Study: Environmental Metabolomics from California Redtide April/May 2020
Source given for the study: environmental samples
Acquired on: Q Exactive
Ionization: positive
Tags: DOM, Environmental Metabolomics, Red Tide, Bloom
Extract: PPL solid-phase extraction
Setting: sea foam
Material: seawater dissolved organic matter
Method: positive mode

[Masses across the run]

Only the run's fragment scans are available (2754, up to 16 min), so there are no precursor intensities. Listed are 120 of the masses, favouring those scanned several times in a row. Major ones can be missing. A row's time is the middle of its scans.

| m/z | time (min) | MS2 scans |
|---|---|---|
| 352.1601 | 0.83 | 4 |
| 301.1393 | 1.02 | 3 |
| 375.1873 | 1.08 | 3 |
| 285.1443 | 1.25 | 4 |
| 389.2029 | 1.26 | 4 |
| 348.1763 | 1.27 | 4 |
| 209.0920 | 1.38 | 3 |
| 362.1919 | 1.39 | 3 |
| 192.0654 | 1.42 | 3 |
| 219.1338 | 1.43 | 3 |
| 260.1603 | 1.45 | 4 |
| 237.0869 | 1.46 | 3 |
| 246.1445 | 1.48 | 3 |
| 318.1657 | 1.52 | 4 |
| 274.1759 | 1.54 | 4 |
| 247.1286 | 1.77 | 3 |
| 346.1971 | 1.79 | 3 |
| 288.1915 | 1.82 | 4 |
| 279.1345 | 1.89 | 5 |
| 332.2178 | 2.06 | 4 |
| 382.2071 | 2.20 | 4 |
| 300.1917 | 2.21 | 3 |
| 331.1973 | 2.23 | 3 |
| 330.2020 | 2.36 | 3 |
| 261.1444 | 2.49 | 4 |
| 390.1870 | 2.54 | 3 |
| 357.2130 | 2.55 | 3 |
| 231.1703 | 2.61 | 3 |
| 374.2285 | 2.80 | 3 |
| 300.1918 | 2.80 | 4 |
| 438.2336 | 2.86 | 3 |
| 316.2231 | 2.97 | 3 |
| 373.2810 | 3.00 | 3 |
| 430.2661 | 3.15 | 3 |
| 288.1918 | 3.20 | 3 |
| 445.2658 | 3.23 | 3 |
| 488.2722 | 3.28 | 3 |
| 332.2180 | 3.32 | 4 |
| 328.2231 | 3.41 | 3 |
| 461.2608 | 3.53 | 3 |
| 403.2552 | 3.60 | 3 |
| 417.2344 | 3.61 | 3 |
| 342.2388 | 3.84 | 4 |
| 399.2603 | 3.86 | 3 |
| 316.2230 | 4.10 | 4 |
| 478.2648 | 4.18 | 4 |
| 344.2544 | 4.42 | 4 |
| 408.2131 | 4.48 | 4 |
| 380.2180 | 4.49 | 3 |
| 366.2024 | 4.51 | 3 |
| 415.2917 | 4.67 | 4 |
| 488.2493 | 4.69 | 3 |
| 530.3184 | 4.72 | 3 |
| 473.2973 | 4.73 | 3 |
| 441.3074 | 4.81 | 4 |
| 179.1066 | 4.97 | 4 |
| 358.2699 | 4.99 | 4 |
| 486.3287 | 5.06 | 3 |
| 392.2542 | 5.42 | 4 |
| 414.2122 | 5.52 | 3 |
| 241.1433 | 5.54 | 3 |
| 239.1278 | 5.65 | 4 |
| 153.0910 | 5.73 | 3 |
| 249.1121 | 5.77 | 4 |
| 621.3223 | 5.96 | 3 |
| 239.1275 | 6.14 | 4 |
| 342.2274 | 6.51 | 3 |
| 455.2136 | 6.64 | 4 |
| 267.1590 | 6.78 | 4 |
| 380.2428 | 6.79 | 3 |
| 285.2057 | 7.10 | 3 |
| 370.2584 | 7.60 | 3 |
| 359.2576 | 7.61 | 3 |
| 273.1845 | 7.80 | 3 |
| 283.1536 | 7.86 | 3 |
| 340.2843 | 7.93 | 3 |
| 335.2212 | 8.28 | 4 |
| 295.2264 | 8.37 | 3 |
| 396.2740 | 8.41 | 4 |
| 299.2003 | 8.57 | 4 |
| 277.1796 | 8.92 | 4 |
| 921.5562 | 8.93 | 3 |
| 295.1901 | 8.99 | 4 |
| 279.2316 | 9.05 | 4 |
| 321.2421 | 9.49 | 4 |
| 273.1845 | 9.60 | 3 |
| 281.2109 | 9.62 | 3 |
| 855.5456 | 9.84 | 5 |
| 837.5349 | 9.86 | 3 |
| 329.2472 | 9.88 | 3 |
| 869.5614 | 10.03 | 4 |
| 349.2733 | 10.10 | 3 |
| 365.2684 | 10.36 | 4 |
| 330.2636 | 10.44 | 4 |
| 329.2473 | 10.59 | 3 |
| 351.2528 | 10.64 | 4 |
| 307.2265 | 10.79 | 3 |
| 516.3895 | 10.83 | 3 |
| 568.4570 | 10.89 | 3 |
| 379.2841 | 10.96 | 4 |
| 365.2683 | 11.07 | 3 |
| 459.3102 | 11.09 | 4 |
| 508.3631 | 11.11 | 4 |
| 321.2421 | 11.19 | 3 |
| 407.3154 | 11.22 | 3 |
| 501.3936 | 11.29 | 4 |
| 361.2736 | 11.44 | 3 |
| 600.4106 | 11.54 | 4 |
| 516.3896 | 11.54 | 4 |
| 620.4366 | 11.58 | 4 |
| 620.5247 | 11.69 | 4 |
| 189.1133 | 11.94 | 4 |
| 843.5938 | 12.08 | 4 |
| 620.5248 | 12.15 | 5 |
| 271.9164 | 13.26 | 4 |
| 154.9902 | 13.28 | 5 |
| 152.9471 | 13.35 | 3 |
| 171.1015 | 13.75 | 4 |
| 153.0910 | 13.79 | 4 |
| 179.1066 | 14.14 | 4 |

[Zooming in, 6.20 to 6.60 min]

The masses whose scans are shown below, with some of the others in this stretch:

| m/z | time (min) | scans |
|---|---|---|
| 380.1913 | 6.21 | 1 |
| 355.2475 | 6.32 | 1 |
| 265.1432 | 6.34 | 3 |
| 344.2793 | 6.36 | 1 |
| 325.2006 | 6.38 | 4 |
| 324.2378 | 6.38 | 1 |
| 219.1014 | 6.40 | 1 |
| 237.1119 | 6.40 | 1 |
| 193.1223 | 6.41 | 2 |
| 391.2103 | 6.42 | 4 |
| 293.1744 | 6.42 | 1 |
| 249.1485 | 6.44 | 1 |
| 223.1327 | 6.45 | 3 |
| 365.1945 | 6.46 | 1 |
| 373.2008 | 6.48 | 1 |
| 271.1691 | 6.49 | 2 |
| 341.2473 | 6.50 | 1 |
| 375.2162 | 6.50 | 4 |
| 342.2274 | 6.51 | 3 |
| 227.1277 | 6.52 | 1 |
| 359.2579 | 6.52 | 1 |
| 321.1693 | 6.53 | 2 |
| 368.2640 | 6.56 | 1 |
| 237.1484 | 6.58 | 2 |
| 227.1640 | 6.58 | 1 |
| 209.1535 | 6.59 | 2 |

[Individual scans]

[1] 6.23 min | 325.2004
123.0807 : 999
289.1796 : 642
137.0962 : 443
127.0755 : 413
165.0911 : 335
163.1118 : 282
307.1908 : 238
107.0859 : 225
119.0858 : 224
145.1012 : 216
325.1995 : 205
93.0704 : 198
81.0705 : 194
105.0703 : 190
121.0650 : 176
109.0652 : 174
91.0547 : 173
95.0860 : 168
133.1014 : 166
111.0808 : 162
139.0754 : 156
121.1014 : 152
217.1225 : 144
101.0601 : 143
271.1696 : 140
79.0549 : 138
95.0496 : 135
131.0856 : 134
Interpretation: Composition C18H29O5+; not identified further. Estimated probability 1.00.
Peak assignments:
  79.0549 C6H7+
  81.0705 C6H9+
  91.0547 C7H7+
  93.0704 C7H9+
  95.0496 C6H7O+
  95.0860 C7H11+
  101.0601 C5H9O2+
  105.0703 C8H9+
  107.0859 C8H11+
  109.0652 C7H9O+
  111.0808 C7H11O+
  119.0858 C9H11+
  121.0650 C8H9O+
  127.0755 C7H11O2+ loss of C11H18O3
  137.0962 C9H13O+ loss of C9H16O4
  139.0754 C8H11O2+ loss of C10H18O3
  163.1118 C11H15O+ loss of C7H14O4
  165.0911 C10H13O2+ loss of C8H16O3
  271.1696 C18H23O2+ loss of 3 H2O
  289.1796 C18H25O3+ loss of 2 H2O
  307.1908 C18H27O4+ loss of H2O
  325.1995 C18H29O5+ precursor

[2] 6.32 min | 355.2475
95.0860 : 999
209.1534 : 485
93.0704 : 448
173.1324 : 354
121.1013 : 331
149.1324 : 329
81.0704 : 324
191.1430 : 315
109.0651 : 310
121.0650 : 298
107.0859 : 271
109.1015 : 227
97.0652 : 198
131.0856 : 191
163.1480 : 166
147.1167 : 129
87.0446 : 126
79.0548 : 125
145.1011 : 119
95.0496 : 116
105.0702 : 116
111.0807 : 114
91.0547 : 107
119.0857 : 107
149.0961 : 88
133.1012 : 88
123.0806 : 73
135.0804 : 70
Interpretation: Composition C20H35O5+; not identified further. Estimated probability 1.00.
Peak assignments:
  79.0548 C6H7+
  81.0704 C6H9+
  87.0446 C4H7O2+
  91.0547 C7H7+
  93.0704 C7H9+
  95.0496 C6H7O+
  95.0860 C7H11+
  97.0652 C6H9O+
  105.0702 C8H9+
  107.0859 C8H11+
  109.0651 C7H9O+
  109.1015 C8H13+
  111.0807 C7H11O+
  119.0857 C9H11+
  121.0650 C8H9O+
  135.0804 C9H11O+
  147.1167 C11H15+
  149.0961 C10H13O+
  149.1324 C11H17+
  163.1480 C12H19+ loss of C8H16O5
  173.1324 C13H17+
  191.1430 C13H19O+ loss of C7H16O4
  209.1534 C13H21O2+ loss of C7H14O3

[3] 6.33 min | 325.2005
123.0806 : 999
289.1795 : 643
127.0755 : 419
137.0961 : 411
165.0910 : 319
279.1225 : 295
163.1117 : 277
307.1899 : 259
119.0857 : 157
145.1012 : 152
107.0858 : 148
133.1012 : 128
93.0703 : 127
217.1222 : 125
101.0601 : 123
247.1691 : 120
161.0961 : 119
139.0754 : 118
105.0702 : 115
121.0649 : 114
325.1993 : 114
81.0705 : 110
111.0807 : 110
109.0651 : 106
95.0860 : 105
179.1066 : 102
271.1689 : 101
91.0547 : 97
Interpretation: Composition C18H29O5+; not identified further. Estimated probability 1.00.
Peak assignments:
  81.0705 C6H9+
  91.0547 C7H7+
  93.0703 C7H9+
  95.0860 C7H11+
  101.0601 C5H9O2+
  105.0702 C8H9+
  107.0858 C8H11+
  109.0651 C7H9O+
  111.0807 C7H11O+
  119.0857 C9H11+
  121.0649 C8H9O+
  127.0755 C7H11O2+ loss of C11H18O3
  137.0961 C9H13O+ loss of C9H16O4
  139.0754 C8H11O2+ loss of C10H18O3
  161.0961 C11H13O+ loss of C7H16O4
  163.1117 C11H15O+ loss of C7H14O4
  165.0910 C10H13O2+ loss of C8H16O3
  179.1066 C11H15O2+ loss of C7H14O3
  247.1691 C16H23O2+ loss of C2H6O3
  271.1689 C18H23O2+ loss of 3 H2O
  289.1795 C18H25O3+ loss of 2 H2O
  307.1899 C18H27O4+ loss of H2O
  325.1993 C18H29O5+ precursor

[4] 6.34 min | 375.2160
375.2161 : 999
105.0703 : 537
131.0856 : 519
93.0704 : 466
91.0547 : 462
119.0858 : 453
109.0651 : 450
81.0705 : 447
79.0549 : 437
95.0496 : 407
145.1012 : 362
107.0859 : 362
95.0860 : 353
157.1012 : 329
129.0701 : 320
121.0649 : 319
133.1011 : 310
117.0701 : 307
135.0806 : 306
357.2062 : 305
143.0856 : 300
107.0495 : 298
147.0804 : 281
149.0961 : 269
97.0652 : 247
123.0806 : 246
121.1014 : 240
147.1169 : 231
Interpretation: Composition C22H31O5+; not identified further. Estimated probability 1.00.
Peak assignments:
  79.0549 C6H7+
  81.0705 C6H9+
  91.0547 C7H7+
  93.0704 C7H9+
  95.0496 C6H7O+
  95.0860 C7H11+
  97.0652 C6H9O+
  105.0703 C8H9+
  107.0495 C7H7O+
  107.0859 C8H11+
  109.0651 C7H9O+
  117.0701 C9H9+
  119.0858 C9H11+
  121.0649 C8H9O+
  129.0701 C10H9+
  135.0806 C9H11O+
  143.0856 C11H11+
  147.0804 C10H11O+
  147.1169 C11H15+
  149.0961 C10H13O+
  157.1012 C12H13+
  357.2062 C22H29O4+ loss of H2O
  375.2161 C22H31O5+ precursor

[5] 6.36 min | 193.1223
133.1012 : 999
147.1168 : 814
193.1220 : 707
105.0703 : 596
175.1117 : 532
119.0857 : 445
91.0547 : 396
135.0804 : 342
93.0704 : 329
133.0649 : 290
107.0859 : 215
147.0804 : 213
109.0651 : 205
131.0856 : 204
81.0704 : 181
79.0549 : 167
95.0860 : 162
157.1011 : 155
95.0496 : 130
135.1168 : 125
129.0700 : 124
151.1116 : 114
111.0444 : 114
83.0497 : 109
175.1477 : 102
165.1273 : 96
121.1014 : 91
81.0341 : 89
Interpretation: Composition C12H17O2+; not identified further. Estimated probability 1.00.
Peak assignments:
  79.0549 C6H7+ loss of C6H10O2
  81.0341 C5H5O+ loss of C7H12O
  81.0704 C6H9+ loss of C6H8O2
  83.0497 C5H7O+ loss of C7H10O
  91.0547 C7H7+ loss of C5H10O2
  93.0704 C7H9+ loss of C5H8O2
  95.0496 C6H7O+ loss of C6H10O
  95.0860 C7H11+ loss of C5H6O2
  105.0703 C8H9+ loss of C4H8O2
  107.0859 C8H11+ loss of C4H6O2
  109.0651 C7H9O+ loss of C5H8O
  111.0444 C6H7O2+ loss of C6H10
  119.0857 C9H11+ loss of C3H6O2
  129.0700 C10H9+
  133.0649 C9H9O+ loss of C3H8O
  135.0804 C9H11O+ loss of C3H6O
  135.1168 C10H15+ loss of C2H2O2
  147.0804 C10H11O+ loss of C2H6O
  147.1168 C11H15+ loss of CH2O2
  151.1116 C10H15O+ loss of C2H2O
  157.1011 C12H13+ loss of 2 H2O
  165.1273 C11H17O+ loss of CO
  175.1117 C12H15O+ loss of H2O
  193.1220 C12H17O2+ precursor

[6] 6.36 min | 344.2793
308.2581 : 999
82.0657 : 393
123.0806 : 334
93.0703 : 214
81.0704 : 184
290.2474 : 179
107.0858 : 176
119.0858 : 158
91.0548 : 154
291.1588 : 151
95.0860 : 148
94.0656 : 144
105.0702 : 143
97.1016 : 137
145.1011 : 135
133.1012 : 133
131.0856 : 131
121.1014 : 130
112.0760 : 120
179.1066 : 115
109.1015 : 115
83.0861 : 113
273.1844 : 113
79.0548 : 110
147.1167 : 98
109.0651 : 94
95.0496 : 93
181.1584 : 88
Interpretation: Composition C19H38NO4+; not identified further. Estimated probability 0.98.
Peak assignments:
  79.0548 C6H7+
  81.0704 C6H9+
  82.0657 C5H8N+
  83.0861 C6H11+
  91.0548 C7H7+
  93.0703 C7H9+
  94.0656 C6H8N+
  95.0496 C6H7O+
  95.0860 C7H11+
  97.1016 C7H13+
  105.0702 C8H9+
  107.0858 C8H11+
  109.0651 C7H9O+
  109.1015 C8H13+
  112.0760 C6H10NO+
  119.0858 C9H11+
  147.1167 C11H15+
  179.1066 C11H15O2+
  181.1584 C12H21O+ loss of C7H17NO3
  290.2474 C19H32NO+ loss of 3 H2O
  308.2581 C19H34NO2+ loss of 2 H2O

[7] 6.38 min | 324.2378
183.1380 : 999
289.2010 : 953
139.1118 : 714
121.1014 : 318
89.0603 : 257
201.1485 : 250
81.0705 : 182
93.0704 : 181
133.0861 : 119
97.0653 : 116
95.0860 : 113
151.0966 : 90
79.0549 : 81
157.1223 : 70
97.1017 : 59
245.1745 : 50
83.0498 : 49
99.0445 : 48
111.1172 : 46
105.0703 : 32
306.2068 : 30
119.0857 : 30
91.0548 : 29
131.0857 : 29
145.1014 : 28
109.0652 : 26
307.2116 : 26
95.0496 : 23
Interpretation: C15H34NO6+; most likely C15H30O6 as [M+NH4]+. No structure assigned. Estimated probability 1.00. Likely class: Fatty Acyls.
Ranked candidates for C15H30O6 [M+NH4]+:
  O=C(CCCCCCCCO)OCCOCCOCCO (in silico) 7%
  O=C(O)CCCCCCCCOCCOCCOCCO (in silico) 3%
  none of these 90%
Peak assignments:
  79.0549 C6H7+
  81.0705 C6H9+
  83.0498 C5H7O+
  89.0603 C4H9O2+
  93.0704 C7H9+
  95.0860 C7H11+
  97.0653 C6H9O+
  97.1017 C7H13+
  99.0445 C5H7O2+
  111.1172 C8H15+
  139.1118 C9H15O+
  151.0966 C6H15O4+ loss of C9H19NO2
  157.1223 C9H17O2+
  245.1745 C13H25O4+
  289.2010 C15H29O5+ loss of H2O + NH3

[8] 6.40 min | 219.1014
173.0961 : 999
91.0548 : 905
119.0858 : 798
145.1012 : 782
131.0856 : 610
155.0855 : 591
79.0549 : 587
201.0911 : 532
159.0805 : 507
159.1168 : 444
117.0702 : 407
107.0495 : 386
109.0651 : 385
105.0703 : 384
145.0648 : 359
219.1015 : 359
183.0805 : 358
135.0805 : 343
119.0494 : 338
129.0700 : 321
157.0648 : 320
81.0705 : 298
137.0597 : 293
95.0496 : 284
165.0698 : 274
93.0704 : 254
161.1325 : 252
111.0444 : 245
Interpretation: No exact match. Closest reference: Damsin, C=C1C(=O)OC2C1CCC(C)C1CCC(=O)C12C ([M+H]+ 249.1485), shifted by -30.0470 (-C2H6). (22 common, 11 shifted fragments) Likely C13H14O3, observed as [M+H]+. Treat the relationship as a lead only.
Peak assignments:
  79.0549 C6H7+ loss of C7H8O3
  81.0705 C6H9+ loss of C7H6O3
  91.0548 C7H7+ loss of C6H8O3
  93.0704 C7H9+ loss of C6H6O3
  105.0703 C8H9+ loss of C5H6O3
  107.0495 C7H7O+ loss of C6H8O2
  109.0651 C7H9O+ loss of C6H6O2
  117.0702 C9H9+ loss of C4H6O3
  119.0858 C9H11+ loss of C4H4O3
  129.0700 C10H9+ loss of C3H6O3
  135.0805 C9H11O+ loss of C4H4O2
  145.0648 C10H9O+ loss of C3H6O2
  155.0855 C12H11+ loss of CH2O2 + H2O
  157.0648 C11H9O+ loss of C2H6O2
  159.0805 C11H11O+ loss of C2H4O2
  165.0698 C13H9+ loss of 3 H2O
  173.0961 C12H13O+ loss of CH2O2
  183.0805 C13H11O+ loss of 2 H2O
  201.0911 C13H13O2+ loss of H2O
  219.1015 C13H15O3+ precursor

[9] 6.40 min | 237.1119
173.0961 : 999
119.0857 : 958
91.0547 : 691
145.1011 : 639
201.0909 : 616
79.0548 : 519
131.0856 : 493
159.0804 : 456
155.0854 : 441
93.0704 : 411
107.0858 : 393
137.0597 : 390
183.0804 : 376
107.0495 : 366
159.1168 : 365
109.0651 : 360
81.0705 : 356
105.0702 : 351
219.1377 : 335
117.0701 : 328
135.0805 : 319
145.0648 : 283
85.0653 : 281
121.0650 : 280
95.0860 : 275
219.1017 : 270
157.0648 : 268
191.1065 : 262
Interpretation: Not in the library, but it fragments like Verrucarol (CC1=CC2OC3CC(O)C(C)(C2(CO)CC1)C31CO1) offset by -30.0470 = -C2H6. 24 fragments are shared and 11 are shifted. So [M+H]+ of C13H16O4. The formula is firmer than the structure.
Peak assignments:
  79.0548 C6H7+ loss of C7H10O4
  81.0705 C6H9+ loss of C7H8O4
  91.0547 C7H7+ loss of C6H10O4
  93.0704 C7H9+ loss of C6H8O4
  95.0860 C7H11+ loss of C6H6O4
  105.0702 C8H9+ loss of C5H8O4
  107.0858 C8H11+ loss of C5H6O4
  109.0651 C7H9O+ loss of C6H8O3
  117.0701 C9H9+ loss of C4H8O4
  119.0857 C9H11+ loss of C4H6O4
  121.0650 C8H9O+ loss of C5H8O3
  135.0805 C9H11O+ loss of C4H6O3
  145.0648 C10H9O+ loss of C3H8O3
  155.0854 C12H11+
  157.0648 C11H9O+
  159.0804 C11H11O+ loss of C2H6O3
  159.1168 C12H15+ loss of CH2O4
  173.0961 C12H13O+ loss of CH2O2 + H2O
  183.0804 C13H11O+ loss of 3 H2O
  201.0909 C13H13O2+ loss of 2 H2O
  219.1017 C13H15O3+ loss of H2O

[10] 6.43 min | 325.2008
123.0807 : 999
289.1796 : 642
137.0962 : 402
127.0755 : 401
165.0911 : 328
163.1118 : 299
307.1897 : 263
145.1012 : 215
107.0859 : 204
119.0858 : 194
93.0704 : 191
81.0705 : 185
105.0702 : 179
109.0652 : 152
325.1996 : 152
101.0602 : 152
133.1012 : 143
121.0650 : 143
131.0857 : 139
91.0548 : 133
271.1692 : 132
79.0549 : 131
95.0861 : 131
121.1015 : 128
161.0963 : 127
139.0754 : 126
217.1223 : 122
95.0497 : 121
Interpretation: Composition C18H29O5+; not identified further. Estimated probability 1.00.
Peak assignments:
  79.0549 C6H7+
  81.0705 C6H9+
  91.0548 C7H7+
  93.0704 C7H9+
  95.0497 C6H7O+
  95.0861 C7H11+
  101.0602 C5H9O2+
  105.0702 C8H9+
  107.0859 C8H11+
  109.0652 C7H9O+
  119.0858 C9H11+
  121.0650 C8H9O+
  127.0755 C7H11O2+ loss of C11H18O3
  137.0962 C9H13O+ loss of C9H16O4
  139.0754 C8H11O2+ loss of C10H18O3
  161.0963 C11H13O+ loss of C7H16O4
  163.1118 C11H15O+ loss of C7H14O4
  165.0911 C10H13O2+ loss of C8H16O3
  271.1692 C18H23O2+ loss of 3 H2O
  289.1796 C18H25O3+ loss of 2 H2O
  325.1996 C18H29O5+ precursor

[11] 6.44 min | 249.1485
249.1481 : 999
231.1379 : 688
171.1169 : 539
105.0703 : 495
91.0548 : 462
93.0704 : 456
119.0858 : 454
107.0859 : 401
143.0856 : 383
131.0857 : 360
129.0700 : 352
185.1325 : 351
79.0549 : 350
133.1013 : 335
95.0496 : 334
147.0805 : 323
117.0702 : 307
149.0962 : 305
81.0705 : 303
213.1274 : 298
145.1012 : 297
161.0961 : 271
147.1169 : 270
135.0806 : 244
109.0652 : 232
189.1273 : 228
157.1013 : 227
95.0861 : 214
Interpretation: C15H21O3+; most likely C15H20O3 as [M+H]+. No structure assigned. Estimated probability 0.98.
Peak assignments:
  79.0549 C6H7+ loss of C9H14O3
  81.0705 C6H9+ loss of C9H12O3
  91.0548 C7H7+ loss of C8H14O3
  93.0704 C7H9+ loss of C8H12O3
  95.0496 C6H7O+ loss of C9H14O2
  95.0861 C7H11+ loss of C8H10O3
  105.0703 C8H9+ loss of C7H12O3
  107.0859 C8H11+ loss of C7H10O3
  109.0652 C7H9O+ loss of C8H12O2
  117.0702 C9H9+ loss of C6H12O3
  119.0858 C9H11+ loss of C6H10O3
  129.0700 C10H9+ loss of C5H12O3
  135.0806 C9H11O+ loss of C6H10O2
  143.0856 C11H11+ loss of C4H10O3
  147.0805 C10H11O+ loss of C5H10O2
  147.1169 C11H15+ loss of C4H6O3
  149.0962 C10H13O+ loss of C5H8O2
  157.1013 C12H13+ loss of C3H8O3
  161.0961 C11H13O+ loss of C4H8O2
  171.1169 C13H15+ loss of C2H6O3
  185.1325 C14H17+ loss of CH2O2 + H2O
  189.1273 C13H17O+ loss of C2H4O2
  213.1274 C15H17O+ loss of 2 H2O
  231.1379 C15H19O2+ loss of H2O
  249.1481 C15H21O3+ precursor

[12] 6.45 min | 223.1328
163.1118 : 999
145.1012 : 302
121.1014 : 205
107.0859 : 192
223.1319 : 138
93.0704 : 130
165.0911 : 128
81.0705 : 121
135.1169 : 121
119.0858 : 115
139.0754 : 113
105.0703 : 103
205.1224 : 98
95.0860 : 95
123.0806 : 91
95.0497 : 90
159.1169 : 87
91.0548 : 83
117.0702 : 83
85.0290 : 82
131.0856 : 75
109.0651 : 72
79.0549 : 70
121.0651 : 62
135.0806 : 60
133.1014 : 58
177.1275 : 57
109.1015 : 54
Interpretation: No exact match. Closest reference: Dihydroactinidiolide, CC1(C)CCCC2(C)OC(=O)C=C12 ([M+H]+ 181.1223), shifted by +42.0106 (+C2H2O). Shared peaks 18, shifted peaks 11. So [M+H]+ of C13H18O3. The formula is firmer than the structure.
Peak assignments:
  79.0549 C6H7+ loss of C7H12O3
  81.0705 C6H9+ loss of C7H10O3
  85.0290 C4H5O2+ loss of C9H14O
  91.0548 C7H7+ loss of C6H12O3
  93.0704 C7H9+ loss of C6H10O3
  95.0497 C6H7O+ loss of C7H12O2
  95.0860 C7H11+ loss of C6H8O3
  105.0703 C8H9+ loss of C5H10O3
  107.0859 C8H11+ loss of C5H8O3
  109.0651 C7H9O+ loss of C6H10O2
  109.1015 C8H13+ loss of C5H6O3
  117.0702 C9H9+ loss of C4H10O3
  119.0858 C9H11+ loss of C4H8O3
  121.0651 C8H9O+ loss of C5H10O2
  135.0806 C9H11O+ loss of C4H8O2
  135.1169 C10H15+ loss of C3H4O3
  139.0754 C8H11O2+ loss of C5H8O
  163.1118 C11H15O+ loss of C2H4O2
  165.0911 C10H13O2+ loss of C3H6O
  177.1275 C12H17O+ loss of CH2O2
  205.1224 C13H17O2+ loss of H2O
  223.1319 C13H19O3+ precursor

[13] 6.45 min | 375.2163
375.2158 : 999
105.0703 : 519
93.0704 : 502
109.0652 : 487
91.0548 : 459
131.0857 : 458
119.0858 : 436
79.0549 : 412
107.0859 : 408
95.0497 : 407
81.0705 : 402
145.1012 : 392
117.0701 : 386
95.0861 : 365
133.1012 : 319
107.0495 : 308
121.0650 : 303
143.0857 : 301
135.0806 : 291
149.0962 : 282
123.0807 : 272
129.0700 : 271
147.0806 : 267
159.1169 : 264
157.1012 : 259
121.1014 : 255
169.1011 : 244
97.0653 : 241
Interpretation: Composition C22H31O5+; not identified further. Estimated probability 1.00.
Peak assignments:
  79.0549 C6H7+
  81.0705 C6H9+
  91.0548 C7H7+
  93.0704 C7H9+
  95.0497 C6H7O+
  95.0861 C7H11+
  97.0653 C6H9O+
  105.0703 C8H9+
  107.0495 C7H7O+
  107.0859 C8H11+
  109.0652 C7H9O+
  117.0701 C9H9+
  119.0858 C9H11+
  121.0650 C8H9O+
  129.0700 C10H9+
  135.0806 C9H11O+
  143.0857 C11H11+
  147.0806 C10H11O+
  149.0962 C10H13O+
  157.1012 C12H13+
  159.1169 C12H15+
  169.1011 C13H13+
  375.2158 C22H31O5+ precursor

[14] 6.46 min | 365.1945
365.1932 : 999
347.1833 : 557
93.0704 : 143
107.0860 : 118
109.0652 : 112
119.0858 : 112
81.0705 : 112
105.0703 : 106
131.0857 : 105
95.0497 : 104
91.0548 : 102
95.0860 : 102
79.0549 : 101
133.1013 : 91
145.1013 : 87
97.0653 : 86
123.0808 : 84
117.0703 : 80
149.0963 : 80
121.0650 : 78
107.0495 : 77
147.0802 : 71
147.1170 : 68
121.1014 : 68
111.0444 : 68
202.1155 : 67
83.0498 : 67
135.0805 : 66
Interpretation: Small ions: 149.0963 C10H13O+, 147.1170 C11H15+, 147.0802 C10H11O+, 135.0805 C9H11O+, 121.0650 C8H9O+, 119.0858 C9H11+, 117.0703 C9H9+, 111.0444 C6H7O2+, 109.0652 C7H9O+, 107.0860 C8H11+, 107.0495 C7H7O+, 105.0703 C8H9+, 97.0653 C6H9O+, 95.0860 C7H11+, 95.0497 C6H7O+, 93.0704 C7H9+, 91.0548 C7H7+. Often a marker: 91.0548 (benzyl or tropylium); isomers are possible.

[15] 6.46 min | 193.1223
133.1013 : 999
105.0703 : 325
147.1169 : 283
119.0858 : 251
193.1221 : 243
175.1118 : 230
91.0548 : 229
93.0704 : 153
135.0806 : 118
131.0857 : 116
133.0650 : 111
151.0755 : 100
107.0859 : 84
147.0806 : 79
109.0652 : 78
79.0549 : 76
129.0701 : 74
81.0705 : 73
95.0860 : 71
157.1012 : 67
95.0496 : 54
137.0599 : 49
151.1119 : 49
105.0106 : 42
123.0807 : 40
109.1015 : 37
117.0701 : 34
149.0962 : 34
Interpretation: Composition C12H17O2+; not identified further. Estimated probability 1.00.
Peak assignments:
  79.0549 C6H7+ loss of C6H10O2
  81.0705 C6H9+ loss of C6H8O2
  91.0548 C7H7+ loss of C5H10O2
  93.0704 C7H9+ loss of C5H8O2
  95.0496 C6H7O+ loss of C6H10O
  95.0860 C7H11+ loss of C5H6O2
  105.0703 C8H9+ loss of C4H8O2
  107.0859 C8H11+ loss of C4H6O2
  109.0652 C7H9O+ loss of C5H8O
  119.0858 C9H11+ loss of C3H6O2
  129.0701 C10H9+
  133.0650 C9H9O+ loss of C3H8O
  135.0806 C9H11O+ loss of C3H6O
  137.0599 C8H9O2+ loss of C4H8
  147.0806 C10H11O+ loss of C2H6O
  147.1169 C11H15+ loss of CH2O2
  151.0755 C9H11O2+ loss of C3H6
  151.1119 C10H15O+ loss of C2H2O
  157.1012 C12H13+ loss of 2 H2O
  175.1118 C12H15O+ loss of H2O
  193.1221 C12H17O2+ precursor

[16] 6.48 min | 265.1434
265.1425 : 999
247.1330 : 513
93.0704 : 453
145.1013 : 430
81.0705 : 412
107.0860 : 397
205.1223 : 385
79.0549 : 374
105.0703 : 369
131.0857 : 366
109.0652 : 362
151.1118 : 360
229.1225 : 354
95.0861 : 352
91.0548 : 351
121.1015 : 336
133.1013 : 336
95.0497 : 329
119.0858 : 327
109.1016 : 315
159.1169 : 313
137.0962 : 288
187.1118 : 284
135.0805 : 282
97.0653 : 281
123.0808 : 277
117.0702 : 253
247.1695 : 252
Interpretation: Composition C15H21O4+; not identified further. Estimated probability 1.00.
Peak assignments:
  79.0549 C6H7+ loss of C9H14O4
  81.0705 C6H9+ loss of C9H12O4
  91.0548 C7H7+ loss of C8H14O4
  93.0704 C7H9+ loss of C8H12O4
  95.0497 C6H7O+ loss of C9H14O3
  95.0861 C7H11+ loss of C8H10O4
  97.0653 C6H9O+ loss of C9H12O3
  105.0703 C8H9+ loss of C7H12O4
  107.0860 C8H11+ loss of C7H10O4
  109.0652 C7H9O+ loss of C8H12O3
  109.1016 C8H13+ loss of C7H8O4
  117.0702 C9H9+ loss of C6H12O4
  119.0858 C9H11+ loss of C6H10O4
  135.0805 C9H11O+ loss of C6H10O3
  137.0962 C9H13O+ loss of C6H8O3
  151.1118 C10H15O+ loss of C5H6O3
  159.1169 C12H15+ loss of C3H6O4
  187.1118 C13H15O+ loss of C2H6O3
  205.1223 C13H17O2+ loss of C2H4O2
  229.1225 C15H17O2+ loss of 2 H2O
  247.1330 C15H19O3+ loss of H2O
  265.1425 C15H21O4+ precursor

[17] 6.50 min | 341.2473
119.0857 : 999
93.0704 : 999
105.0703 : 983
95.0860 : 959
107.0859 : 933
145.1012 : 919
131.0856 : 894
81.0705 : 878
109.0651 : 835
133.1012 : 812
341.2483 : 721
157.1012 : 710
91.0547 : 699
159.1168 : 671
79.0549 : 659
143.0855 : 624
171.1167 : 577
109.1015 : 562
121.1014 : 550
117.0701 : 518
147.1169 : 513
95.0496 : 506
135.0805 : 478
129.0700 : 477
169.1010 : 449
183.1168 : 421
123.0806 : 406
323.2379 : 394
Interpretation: Composition C23H33O2+; not identified further. Estimated probability 1.00.
Peak assignments:
  79.0549 C6H7+
  81.0705 C6H9+
  91.0547 C7H7+
  93.0704 C7H9+
  95.0496 C6H7O+
  95.0860 C7H11+
  105.0703 C8H9+
  107.0859 C8H11+
  109.0651 C7H9O+
  109.1015 C8H13+
  117.0701 C9H9+
  119.0857 C9H11+
  129.0700 C10H9+
  135.0805 C9H11O+
  143.0855 C11H11+ loss of C12H22O2
  147.1169 C11H15+ loss of C12H18O2
  157.1012 C12H13+ loss of C11H20O2
  159.1168 C12H15+ loss of C11H18O2
  169.1010 C13H13+ loss of C10H20O2
  171.1167 C13H15+ loss of C10H18O2
  183.1168 C14H15+ loss of C9H18O2
  323.2379 C23H31O+ loss of H2O
  341.2483 C23H33O2+ precursor

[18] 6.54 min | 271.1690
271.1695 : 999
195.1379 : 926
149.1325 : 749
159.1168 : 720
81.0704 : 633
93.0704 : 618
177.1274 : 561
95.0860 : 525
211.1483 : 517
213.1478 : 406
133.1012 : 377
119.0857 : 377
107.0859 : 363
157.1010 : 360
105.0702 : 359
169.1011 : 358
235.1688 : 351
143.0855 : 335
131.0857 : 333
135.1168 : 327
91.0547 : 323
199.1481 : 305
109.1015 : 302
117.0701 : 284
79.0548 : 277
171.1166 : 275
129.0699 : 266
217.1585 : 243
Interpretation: Composition C18H23O2+; not identified further. Estimated probability 1.00.
Peak assignments:
  79.0548 C6H7+ loss of C12H16O2
  81.0704 C6H9+ loss of C12H14O2
  91.0547 C7H7+ loss of C11H16O2
  93.0704 C7H9+ loss of C11H14O2
  95.0860 C7H11+ loss of C11H12O2
  105.0702 C8H9+ loss of C10H14O2
  107.0859 C8H11+ loss of C10H12O2
  109.1015 C8H13+ loss of C10H10O2
  117.0701 C9H9+ loss of C9H14O2
  119.0857 C9H11+ loss of C9H12O2
  129.0699 C10H9+ loss of C8H14O2
  135.1168 C10H15+ loss of C8H8O2
  143.0855 C11H11+ loss of C7H12O2
  149.1325 C11H17+ loss of C7H6O2
  157.1010 C12H13+ loss of C6H10O2
  159.1168 C12H15+ loss of C6H8O2
  169.1011 C13H13+ loss of C5H10O2
  171.1166 C13H15+ loss of C5H8O2
  177.1274 C12H17O+ loss of C6H6O
  195.1379 C12H19O2+ loss of C6H4
  199.1481 C15H19+ loss of C3H4O2
  211.1483 C16H19+ loss of C2H4O2
  217.1585 C15H21O+ loss of C3H2O
  271.1695 C18H23O2+ precursor

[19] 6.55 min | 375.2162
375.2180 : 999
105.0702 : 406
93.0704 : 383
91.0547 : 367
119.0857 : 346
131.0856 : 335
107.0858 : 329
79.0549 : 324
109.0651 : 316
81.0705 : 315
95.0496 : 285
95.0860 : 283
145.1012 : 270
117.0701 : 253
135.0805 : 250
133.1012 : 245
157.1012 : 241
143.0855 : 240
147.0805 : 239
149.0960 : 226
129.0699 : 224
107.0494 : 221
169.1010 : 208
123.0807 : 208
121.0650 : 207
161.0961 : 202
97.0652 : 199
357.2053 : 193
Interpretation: Composition C22H31O5+; not identified further. Estimated probability 1.00.
Peak assignments:
  79.0549 C6H7+
  81.0705 C6H9+
  91.0547 C7H7+
  93.0704 C7H9+
  95.0496 C6H7O+
  95.0860 C7H11+
  97.0652 C6H9O+
  105.0702 C8H9+
  107.0494 C7H7O+
  107.0858 C8H11+
  109.0651 C7H9O+
  117.0701 C9H9+
  119.0857 C9H11+
  121.0650 C8H9O+
  129.0699 C10H9+
  135.0805 C9H11O+
  143.0855 C11H11+
  147.0805 C10H11O+
  149.0960 C10H13O+
  157.1012 C12H13+
  161.0961 C11H13O+
  169.1010 C13H13+
  375.2180 C22H31O5+ precursor

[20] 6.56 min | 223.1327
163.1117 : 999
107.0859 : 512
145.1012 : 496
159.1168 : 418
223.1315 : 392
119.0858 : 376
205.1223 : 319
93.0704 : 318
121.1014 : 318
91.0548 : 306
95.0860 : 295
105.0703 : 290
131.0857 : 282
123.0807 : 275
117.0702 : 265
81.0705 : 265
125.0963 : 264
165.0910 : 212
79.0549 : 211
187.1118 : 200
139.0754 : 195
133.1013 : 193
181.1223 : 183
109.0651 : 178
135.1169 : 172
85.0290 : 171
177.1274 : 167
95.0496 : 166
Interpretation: Composition C13H19O3+; not identified further. Estimated probability 1.00.
Peak assignments:
  79.0549 C6H7+ loss of C7H12O3
  81.0705 C6H9+ loss of C7H10O3
  85.0290 C4H5O2+ loss of C9H14O
  91.0548 C7H7+ loss of C6H12O3
  93.0704 C7H9+ loss of C6H10O3
  95.0496 C6H7O+ loss of C7H12O2
  95.0860 C7H11+ loss of C6H8O3
  105.0703 C8H9+ loss of C5H10O3
  107.0859 C8H11+ loss of C5H8O3
  109.0651 C7H9O+ loss of C6H10O2
  117.0702 C9H9+ loss of C4H10O3
  119.0858 C9H11+ loss of C4H8O3
  125.0963 C8H13O+ loss of C5H6O2
  135.1169 C10H15+ loss of C3H4O3
  139.0754 C8H11O2+ loss of C5H8O
  159.1168 C12H15+ loss of CH2O2 + H2O
  163.1117 C11H15O+ loss of C2H4O2
  165.0910 C10H13O2+ loss of C3H6O
  177.1274 C12H17O+ loss of CH2O2
  181.1223 C11H17O2+ loss of C2H2O
  187.1118 C13H15O+ loss of 2 H2O
  205.1223 C13H17O2+ loss of H2O
  223.1315 C13H19O3+ precursor

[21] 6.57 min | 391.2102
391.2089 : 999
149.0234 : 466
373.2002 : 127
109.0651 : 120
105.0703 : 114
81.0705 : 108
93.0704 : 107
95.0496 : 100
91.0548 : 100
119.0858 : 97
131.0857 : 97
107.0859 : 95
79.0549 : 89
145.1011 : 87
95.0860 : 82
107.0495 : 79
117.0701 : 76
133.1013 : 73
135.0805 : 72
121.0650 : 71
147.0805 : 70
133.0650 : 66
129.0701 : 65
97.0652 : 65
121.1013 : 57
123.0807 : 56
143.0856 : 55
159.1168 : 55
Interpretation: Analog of 5-[2-(furan-3-yl)ethyl]-8a-(hydroxymethyl)-5,6-dimethyl-3,4,4a,6,7,8-hexahydronaphthalene-1-carboxylic acid (CC1CCC2(CO)C(C(=O)O)=CCCC2C1(C)CCc1ccoc1); mass difference +58.0055, +C2H2O2. 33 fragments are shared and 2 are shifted. Likely C22H30O6, observed as [M+H]+. The formula is firmer than the structure.
Peak assignments:
  79.0549 C6H7+
  81.0705 C6H9+
  91.0548 C7H7+
  93.0704 C7H9+
  95.0496 C6H7O+
  95.0860 C7H11+
  105.0703 C8H9+
  107.0495 C7H7O+
  107.0859 C8H11+
  117.0701 C9H9+
  119.0858 C9H11+
  121.0650 C8H9O+
  129.0701 C10H9+
  133.0650 C9H9O+
  135.0805 C9H11O+
  143.0856 C11H11+
  147.0805 C10H11O+
  159.1168 C12H15+
  391.2089 C22H31O6+ precursor

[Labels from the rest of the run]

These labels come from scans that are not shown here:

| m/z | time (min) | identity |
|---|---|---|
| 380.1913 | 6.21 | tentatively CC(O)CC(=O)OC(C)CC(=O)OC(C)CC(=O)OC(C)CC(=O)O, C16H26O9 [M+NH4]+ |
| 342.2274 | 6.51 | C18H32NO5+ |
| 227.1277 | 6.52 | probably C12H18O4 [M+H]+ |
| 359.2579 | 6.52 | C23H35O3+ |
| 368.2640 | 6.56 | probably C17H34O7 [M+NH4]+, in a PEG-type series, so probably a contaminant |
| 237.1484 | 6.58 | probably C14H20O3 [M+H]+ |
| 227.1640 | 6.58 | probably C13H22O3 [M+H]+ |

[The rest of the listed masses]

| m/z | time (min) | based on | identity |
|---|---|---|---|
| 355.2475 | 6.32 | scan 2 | C20H35O5+ |
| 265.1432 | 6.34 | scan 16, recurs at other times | C15H21O4+ (perhaps background, or a peak's tail) |
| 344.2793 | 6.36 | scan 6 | C19H38NO4+ |
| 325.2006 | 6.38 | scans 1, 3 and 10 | C18H29O5+ |
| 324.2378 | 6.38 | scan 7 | probably C15H30O6 [M+NH4]+, in a PEG-type series, so probably a contaminant |
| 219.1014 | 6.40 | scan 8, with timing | probably [M+H-H2O]+ of the molecule that gives 237.1119 (C13H16O4) |
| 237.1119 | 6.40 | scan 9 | probably C13H16O4 [M+H]+ |
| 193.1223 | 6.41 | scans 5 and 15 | C12H17O2+ |
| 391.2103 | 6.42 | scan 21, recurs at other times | probably C22H30O6 [M+H]+ (perhaps background, or a peak's tail) |
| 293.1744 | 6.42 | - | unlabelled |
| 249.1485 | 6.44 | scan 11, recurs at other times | probably C15H20O3 [M+H]+ (perhaps background, or a peak's tail) |
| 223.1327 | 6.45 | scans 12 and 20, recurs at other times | probably C13H18O3 [M+H]+ (perhaps background, or a peak's tail) |
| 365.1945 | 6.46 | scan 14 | unlabelled |
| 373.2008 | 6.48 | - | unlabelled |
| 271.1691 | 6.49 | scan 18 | C18H23O2+ |
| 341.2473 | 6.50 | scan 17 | C23H33O2+ |
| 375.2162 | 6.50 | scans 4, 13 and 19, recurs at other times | C22H31O5+ (perhaps background, or a peak's tail) |
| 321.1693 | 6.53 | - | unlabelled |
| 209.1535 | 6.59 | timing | probably [M+H-H2O]+ of the molecule that gives 227.1640 (C13H22O3) |

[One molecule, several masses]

- At 6.40 min, 2 masses probably come from one molecule, C13H16O4: 237.1119 [M+H]+ and 219.1014 [M+H-H2O]+.
- At 6.58 min, 2 masses probably come from one molecule, C13H22O3: 227.1640 [M+H]+ and 209.1535 [M+H-H2O]+.